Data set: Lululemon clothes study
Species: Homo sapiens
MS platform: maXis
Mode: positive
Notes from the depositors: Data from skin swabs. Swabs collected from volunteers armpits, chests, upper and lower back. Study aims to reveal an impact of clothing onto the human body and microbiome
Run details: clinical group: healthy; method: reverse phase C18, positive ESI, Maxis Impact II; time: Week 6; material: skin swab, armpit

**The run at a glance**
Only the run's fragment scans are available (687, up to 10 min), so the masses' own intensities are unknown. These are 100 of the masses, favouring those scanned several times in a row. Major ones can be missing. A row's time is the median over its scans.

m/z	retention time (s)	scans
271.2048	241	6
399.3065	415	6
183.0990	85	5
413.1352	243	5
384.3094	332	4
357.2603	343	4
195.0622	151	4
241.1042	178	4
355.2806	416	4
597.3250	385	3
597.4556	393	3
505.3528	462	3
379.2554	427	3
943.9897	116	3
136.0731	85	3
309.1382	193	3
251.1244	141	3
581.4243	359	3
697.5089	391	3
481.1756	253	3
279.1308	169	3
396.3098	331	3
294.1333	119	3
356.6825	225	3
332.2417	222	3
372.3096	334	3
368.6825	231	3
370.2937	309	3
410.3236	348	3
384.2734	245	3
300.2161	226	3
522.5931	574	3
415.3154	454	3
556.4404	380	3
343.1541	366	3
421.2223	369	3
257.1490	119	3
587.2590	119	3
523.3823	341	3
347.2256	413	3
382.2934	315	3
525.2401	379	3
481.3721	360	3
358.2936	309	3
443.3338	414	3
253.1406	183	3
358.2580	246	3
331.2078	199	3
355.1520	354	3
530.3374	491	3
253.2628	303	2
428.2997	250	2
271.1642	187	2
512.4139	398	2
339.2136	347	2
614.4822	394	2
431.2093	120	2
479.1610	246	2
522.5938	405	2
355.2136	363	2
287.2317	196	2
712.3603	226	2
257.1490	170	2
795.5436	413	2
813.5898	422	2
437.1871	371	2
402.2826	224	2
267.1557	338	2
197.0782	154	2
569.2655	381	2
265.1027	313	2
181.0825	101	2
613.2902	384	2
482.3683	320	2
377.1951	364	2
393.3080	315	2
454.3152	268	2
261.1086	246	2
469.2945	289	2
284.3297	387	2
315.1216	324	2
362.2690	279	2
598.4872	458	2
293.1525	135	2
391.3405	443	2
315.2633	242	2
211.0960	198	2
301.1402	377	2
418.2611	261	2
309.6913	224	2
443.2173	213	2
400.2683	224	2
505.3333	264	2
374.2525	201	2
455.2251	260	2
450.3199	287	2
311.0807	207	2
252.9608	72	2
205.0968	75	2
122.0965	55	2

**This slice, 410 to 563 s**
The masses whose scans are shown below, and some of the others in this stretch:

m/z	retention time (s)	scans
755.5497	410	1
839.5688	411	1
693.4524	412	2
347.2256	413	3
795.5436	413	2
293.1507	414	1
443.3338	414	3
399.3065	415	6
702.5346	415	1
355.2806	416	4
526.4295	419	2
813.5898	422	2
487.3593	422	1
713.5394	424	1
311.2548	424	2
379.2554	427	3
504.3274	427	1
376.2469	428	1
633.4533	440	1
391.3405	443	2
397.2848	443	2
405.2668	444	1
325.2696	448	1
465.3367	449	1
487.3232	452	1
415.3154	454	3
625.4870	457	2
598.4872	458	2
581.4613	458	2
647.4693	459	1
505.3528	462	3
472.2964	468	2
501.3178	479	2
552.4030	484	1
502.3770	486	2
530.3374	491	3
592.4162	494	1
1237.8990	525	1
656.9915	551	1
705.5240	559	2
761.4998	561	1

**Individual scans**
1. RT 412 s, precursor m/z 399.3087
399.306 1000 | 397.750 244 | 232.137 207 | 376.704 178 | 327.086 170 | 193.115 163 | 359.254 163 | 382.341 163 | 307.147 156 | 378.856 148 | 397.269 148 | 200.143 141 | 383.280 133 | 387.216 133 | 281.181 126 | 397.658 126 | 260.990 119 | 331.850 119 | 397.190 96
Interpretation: Tentative composition C21H44NaO5+. This ion alone may not settle the call. Much of the strong signal is not assigned to this ion.

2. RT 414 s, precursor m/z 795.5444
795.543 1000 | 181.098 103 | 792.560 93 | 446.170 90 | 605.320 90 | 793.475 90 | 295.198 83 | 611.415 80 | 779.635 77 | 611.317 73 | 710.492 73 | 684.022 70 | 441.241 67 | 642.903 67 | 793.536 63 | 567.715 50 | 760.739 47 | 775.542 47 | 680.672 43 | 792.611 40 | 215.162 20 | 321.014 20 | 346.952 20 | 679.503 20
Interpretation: Tentative composition C39H80NaO14+. This scan alone may not settle the call.

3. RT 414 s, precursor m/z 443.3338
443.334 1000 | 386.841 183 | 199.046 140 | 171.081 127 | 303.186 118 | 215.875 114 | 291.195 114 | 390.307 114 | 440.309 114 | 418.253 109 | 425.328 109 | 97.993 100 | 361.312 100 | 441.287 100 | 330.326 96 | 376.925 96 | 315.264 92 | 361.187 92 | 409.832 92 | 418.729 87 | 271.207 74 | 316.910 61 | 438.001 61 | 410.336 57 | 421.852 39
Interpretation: Tentative composition C23H48NaO6+. This ion alone may not settle the call.

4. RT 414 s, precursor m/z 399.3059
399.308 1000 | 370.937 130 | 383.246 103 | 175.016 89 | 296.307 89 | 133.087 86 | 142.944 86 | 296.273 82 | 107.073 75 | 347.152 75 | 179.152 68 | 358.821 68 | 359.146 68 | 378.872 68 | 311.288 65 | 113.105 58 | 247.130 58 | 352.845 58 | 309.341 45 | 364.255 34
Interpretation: Tentative composition C21H44NaO5+. This ion alone may not settle the call.

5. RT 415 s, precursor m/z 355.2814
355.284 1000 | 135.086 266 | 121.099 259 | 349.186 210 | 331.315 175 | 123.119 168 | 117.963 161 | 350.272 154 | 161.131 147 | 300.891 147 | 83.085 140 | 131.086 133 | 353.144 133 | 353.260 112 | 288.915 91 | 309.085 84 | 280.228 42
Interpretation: Tentative composition C21H39O4+. This scan alone may not settle the call.

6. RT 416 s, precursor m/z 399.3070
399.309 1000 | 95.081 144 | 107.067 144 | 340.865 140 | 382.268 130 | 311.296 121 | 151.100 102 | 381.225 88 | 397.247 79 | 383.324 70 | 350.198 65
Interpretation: Tentative composition C21H44NaO5+. This ion alone may not settle the call.

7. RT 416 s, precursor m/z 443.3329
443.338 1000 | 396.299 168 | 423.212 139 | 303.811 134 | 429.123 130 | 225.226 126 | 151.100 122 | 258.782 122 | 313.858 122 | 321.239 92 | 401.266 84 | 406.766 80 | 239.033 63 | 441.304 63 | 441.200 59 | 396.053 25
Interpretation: Tentative composition C23H48NaO6+. This ion alone may not settle the call.

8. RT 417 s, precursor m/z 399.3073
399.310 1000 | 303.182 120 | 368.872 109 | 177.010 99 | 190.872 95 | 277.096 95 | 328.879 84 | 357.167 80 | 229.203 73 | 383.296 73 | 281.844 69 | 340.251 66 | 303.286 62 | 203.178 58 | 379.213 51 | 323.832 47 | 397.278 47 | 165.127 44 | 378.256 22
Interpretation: Tentative composition C21H44NaO5+. This ion alone may not settle the call.

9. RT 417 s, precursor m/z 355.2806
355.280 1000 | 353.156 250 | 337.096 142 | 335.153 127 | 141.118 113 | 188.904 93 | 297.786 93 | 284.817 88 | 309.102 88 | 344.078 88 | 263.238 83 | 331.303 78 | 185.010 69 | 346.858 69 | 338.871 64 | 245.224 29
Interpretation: Tentative composition C21H39O4+. This scan alone may not settle the call.

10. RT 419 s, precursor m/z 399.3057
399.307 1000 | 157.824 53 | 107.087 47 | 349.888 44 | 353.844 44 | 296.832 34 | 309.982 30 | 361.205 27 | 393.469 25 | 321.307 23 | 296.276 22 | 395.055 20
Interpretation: Tentative composition C21H44NaO5+. This ion alone may not settle the call.

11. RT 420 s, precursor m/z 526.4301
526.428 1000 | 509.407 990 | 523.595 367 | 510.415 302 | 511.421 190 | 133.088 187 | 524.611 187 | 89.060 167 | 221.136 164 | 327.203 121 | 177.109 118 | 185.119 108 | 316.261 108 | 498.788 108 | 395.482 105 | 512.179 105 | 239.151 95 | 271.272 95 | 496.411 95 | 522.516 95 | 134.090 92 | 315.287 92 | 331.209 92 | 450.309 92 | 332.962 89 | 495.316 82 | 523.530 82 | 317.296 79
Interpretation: C27H60NO8+; most likely C27H56O8 as [M+NH4]+. No structure assigned. Class: Organooxygen compounds. This scan alone may not settle the call.
Peak assignments: 526.428: C27H60NO8+ (precursor); 509.407: C27H57O8+ (loss of NH3); 327.203: C14H31O8+; 185.119: C10H17O3+
Candidates for C27H56O8 [M+NH4]+, with the chance of each: CCCCCCCCCCCCCOCCOCCOCCOCCOCCOCCOCCO 0.18; CC(C)CCCCCCCCCCOCCOCCOCCOCCOCCOCCOCCO 0.13; something else 0.69

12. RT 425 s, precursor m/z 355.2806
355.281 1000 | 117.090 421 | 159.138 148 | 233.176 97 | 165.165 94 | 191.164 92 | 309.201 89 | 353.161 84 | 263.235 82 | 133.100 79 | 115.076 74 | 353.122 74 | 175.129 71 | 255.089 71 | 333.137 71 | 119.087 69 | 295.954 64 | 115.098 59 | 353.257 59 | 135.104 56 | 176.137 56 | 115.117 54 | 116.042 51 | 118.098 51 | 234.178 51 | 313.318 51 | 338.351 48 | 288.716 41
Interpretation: A weak lead: MG 18:2, C21H38O4, [M+H]+. This scan alone may not settle the call.
Peak assignments: 355.281: C21H39O4+ (precursor); 263.235: C18H31O+ (loss of C3H8O3); 233.176: C12H25O4+; 191.164: C10H23O3+; 165.165: C12H21+; 159.138: C9H19O2+; 133.100: C10H13+; 119.087: C9H11+; 117.090: C6H13O2+; 115.076: C6H11O2+

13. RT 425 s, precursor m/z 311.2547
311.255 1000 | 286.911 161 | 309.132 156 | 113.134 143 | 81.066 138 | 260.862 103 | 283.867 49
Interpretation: Tentative composition C19H35O3+. This scan alone may not settle the call.

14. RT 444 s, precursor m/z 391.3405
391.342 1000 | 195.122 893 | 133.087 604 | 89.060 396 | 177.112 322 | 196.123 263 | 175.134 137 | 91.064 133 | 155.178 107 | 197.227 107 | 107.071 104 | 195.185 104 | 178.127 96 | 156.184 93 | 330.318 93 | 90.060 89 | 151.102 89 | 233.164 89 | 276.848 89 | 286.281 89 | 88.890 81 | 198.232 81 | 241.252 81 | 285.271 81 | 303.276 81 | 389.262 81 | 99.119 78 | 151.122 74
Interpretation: C22H47O5+; most likely C22H46O5 as [M+H]+. No structure assigned. Class: Organooxygen compounds.
Peak assignments: 391.342: C22H47O5+ (precursor); 241.252: C16H33O+; 197.227: C14H29+; 195.122: C8H19O5+; 175.134: C9H19O3+; 155.178: C11H23+; 107.071: C4H11O3+
Candidates for C22H46O5 [M+H]+, with the chance of each: 2-[2-[2-(2-tetradecoxyethoxy)ethoxy]ethoxy]ethanol, CCCCCCCCCCCCCCOCCOCCOCCOCCO 0.37; 2-[2-[2-(2-tetradecan-6-yloxyethoxy)ethoxy]ethoxy]ethanol, CCCCCCCCC(CCCCC)OCCOCCOCCOCCO 0.08; 1-[2-[2-[2-(2-heptoxyethoxy)ethoxy]ethoxy]ethoxy]heptane, CCCCCCCOCCOCCOCCOCCOCCCCCCC 0.07; 1-[2-[2-[2-(2-hexoxyethoxy)ethoxy]ethoxy]ethoxy]octane, CCCCCCCCOCCOCCOCCOCCOCCCCCC 0.06; 2-[2-[2-(2-tetradecan-7-yloxyethoxy)ethoxy]ethoxy]ethanol, CCCCCCCC(CCCCCC)OCCOCCOCCOCCO 0.05; something else 0.37

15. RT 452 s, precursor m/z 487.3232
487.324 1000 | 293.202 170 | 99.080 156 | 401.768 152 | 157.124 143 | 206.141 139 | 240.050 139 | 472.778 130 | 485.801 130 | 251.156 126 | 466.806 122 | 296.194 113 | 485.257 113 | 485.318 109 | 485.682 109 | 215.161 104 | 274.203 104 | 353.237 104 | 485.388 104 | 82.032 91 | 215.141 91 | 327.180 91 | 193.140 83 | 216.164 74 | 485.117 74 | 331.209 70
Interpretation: Tentative composition C24H48NaO8+. This ion alone may not settle the call. Much of the strong signal is not assigned to this ion.

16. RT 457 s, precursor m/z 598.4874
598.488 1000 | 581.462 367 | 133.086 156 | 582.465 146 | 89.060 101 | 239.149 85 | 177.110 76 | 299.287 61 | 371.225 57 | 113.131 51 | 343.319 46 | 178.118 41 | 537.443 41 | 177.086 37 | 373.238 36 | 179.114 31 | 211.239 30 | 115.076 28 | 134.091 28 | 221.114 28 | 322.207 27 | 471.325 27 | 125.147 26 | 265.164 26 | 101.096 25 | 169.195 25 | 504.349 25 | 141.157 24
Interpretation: C31H68NO9+; most likely C31H64O9 as [M+NH4]+. No structure assigned.
Peak assignments: 598.488: C31H68NO9+ (precursor); 581.462: C31H65O9+ (loss of NH3); 371.225: C16H35O9+; 265.164: C12H25O6+; 239.149: C10H23O6+; 169.195: C12H25+; 115.076: C6H11O2+; 113.131: C8H17+; 101.096: C6H13O+
Candidates for C31H64O9 [M+NH4]+, with the chance of each: CCCCCCCCCCCCCCCOCCOCCOCCOCCOCCOCCOCCOCCO 0.51; something else 0.49

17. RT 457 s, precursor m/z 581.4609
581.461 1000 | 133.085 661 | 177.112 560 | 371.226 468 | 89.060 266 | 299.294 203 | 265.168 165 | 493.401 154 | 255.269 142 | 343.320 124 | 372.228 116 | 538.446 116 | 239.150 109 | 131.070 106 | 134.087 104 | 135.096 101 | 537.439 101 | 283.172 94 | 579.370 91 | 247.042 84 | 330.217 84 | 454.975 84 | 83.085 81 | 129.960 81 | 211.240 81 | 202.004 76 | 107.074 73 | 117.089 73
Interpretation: Elutes with scan 16, and together they fit one molecule, C31H64O9, as [M+NH4]+ there and [M+H]+ here. That would make the ion C31H65O9+.
Peak assignments: 581.461: C31H65O9+ (precursor); 537.439: C29H61O8+ (loss of C2H4O); 371.226: C16H35O9+; 343.320: C21H43O3+; 299.294: C19H39O2+; 255.269: C17H35O+; 239.150: C10H23O6+; 211.240: C15H31+; 131.070: C6H11O3+; 117.089: C6H13O2+; 83.085: C6H11+
Candidates for C31H64O9 [M+H]+, with the chance of each: CCCCCCCCCCCCCCCOCCOCCOCCOCCOCCOCCOCCOCCO 0.28; something else 0.72

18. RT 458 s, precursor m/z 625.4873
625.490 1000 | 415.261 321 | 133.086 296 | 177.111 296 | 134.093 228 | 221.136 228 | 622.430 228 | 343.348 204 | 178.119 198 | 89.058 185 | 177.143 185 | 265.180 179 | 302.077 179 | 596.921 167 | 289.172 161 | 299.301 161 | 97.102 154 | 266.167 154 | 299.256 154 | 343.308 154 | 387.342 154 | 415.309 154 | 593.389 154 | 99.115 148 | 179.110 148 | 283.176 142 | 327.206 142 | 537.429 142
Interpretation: The ion is C33H69O10+. This scan alone may not settle the call. Much of the strong signal is not assigned to this ion.

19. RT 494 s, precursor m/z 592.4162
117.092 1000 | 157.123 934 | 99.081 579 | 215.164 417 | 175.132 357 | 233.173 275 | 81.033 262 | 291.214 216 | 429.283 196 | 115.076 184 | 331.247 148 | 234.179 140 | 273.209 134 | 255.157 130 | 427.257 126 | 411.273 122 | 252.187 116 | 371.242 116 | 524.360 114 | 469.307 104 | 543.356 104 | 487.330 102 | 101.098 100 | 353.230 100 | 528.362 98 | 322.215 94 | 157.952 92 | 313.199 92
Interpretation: Small ions: 101.098 C6H13O+. Candidate ion formulas, none certain: C34H58NO7+ 0.13. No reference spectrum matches.

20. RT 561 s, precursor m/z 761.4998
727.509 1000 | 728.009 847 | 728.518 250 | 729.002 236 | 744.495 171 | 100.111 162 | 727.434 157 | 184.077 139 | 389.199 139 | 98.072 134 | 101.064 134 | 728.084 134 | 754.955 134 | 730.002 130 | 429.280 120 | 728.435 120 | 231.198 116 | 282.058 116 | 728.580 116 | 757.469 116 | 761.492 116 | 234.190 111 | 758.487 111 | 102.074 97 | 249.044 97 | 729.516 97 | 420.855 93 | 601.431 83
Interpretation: Mass differences fit H2S to 727.509. Small ions: 100.111 C6H14N+. No confident formula. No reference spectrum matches.

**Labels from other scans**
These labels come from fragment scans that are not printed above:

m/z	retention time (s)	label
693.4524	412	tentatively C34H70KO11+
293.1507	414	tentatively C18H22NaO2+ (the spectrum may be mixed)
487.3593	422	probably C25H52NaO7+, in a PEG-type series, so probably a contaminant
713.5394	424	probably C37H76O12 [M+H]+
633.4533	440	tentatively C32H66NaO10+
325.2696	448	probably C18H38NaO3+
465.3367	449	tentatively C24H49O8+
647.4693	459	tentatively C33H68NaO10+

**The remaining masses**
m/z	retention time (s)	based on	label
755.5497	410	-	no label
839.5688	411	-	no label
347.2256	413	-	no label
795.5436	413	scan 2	tentatively C39H80NaO14+
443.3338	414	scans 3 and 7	tentatively C23H48NaO6+, in a PEG-type series, so probably a contaminant
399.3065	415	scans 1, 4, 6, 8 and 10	tentatively C21H44NaO5+ (the spectrum may be mixed), in a PEG-type series, so probably a contaminant
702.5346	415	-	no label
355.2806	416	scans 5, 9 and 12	tentatively MG 18:2, C21H38O4 [M+H]+, though it lies in a PEG-type series
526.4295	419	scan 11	probably C27H56O8 [M+NH4]+
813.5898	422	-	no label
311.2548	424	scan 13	tentatively C19H35O3+, in a PEG-type series, so probably a contaminant
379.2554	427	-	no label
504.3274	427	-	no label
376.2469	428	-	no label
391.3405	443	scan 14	probably C22H46O5 [M+H]+
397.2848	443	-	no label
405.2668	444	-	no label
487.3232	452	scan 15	tentatively C24H48NaO8+ (the spectrum may be mixed)
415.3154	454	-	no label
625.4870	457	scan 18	probably C33H69O10+ (the spectrum may be mixed)
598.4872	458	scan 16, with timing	probably [M+NH4]+ of the molecule that gives 581.4613 (C31H64O9)
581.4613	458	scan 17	probably C31H64O9 [M+H]+
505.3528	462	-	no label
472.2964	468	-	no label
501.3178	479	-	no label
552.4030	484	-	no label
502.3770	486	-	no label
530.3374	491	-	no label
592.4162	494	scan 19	no label
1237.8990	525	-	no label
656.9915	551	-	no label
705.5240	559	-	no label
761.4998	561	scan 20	no label

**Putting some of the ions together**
- At 458 s, 2 masses probably come from one molecule, C31H64O9: 581.4613 [M+H]+ and 598.4872 [M+NH4]+.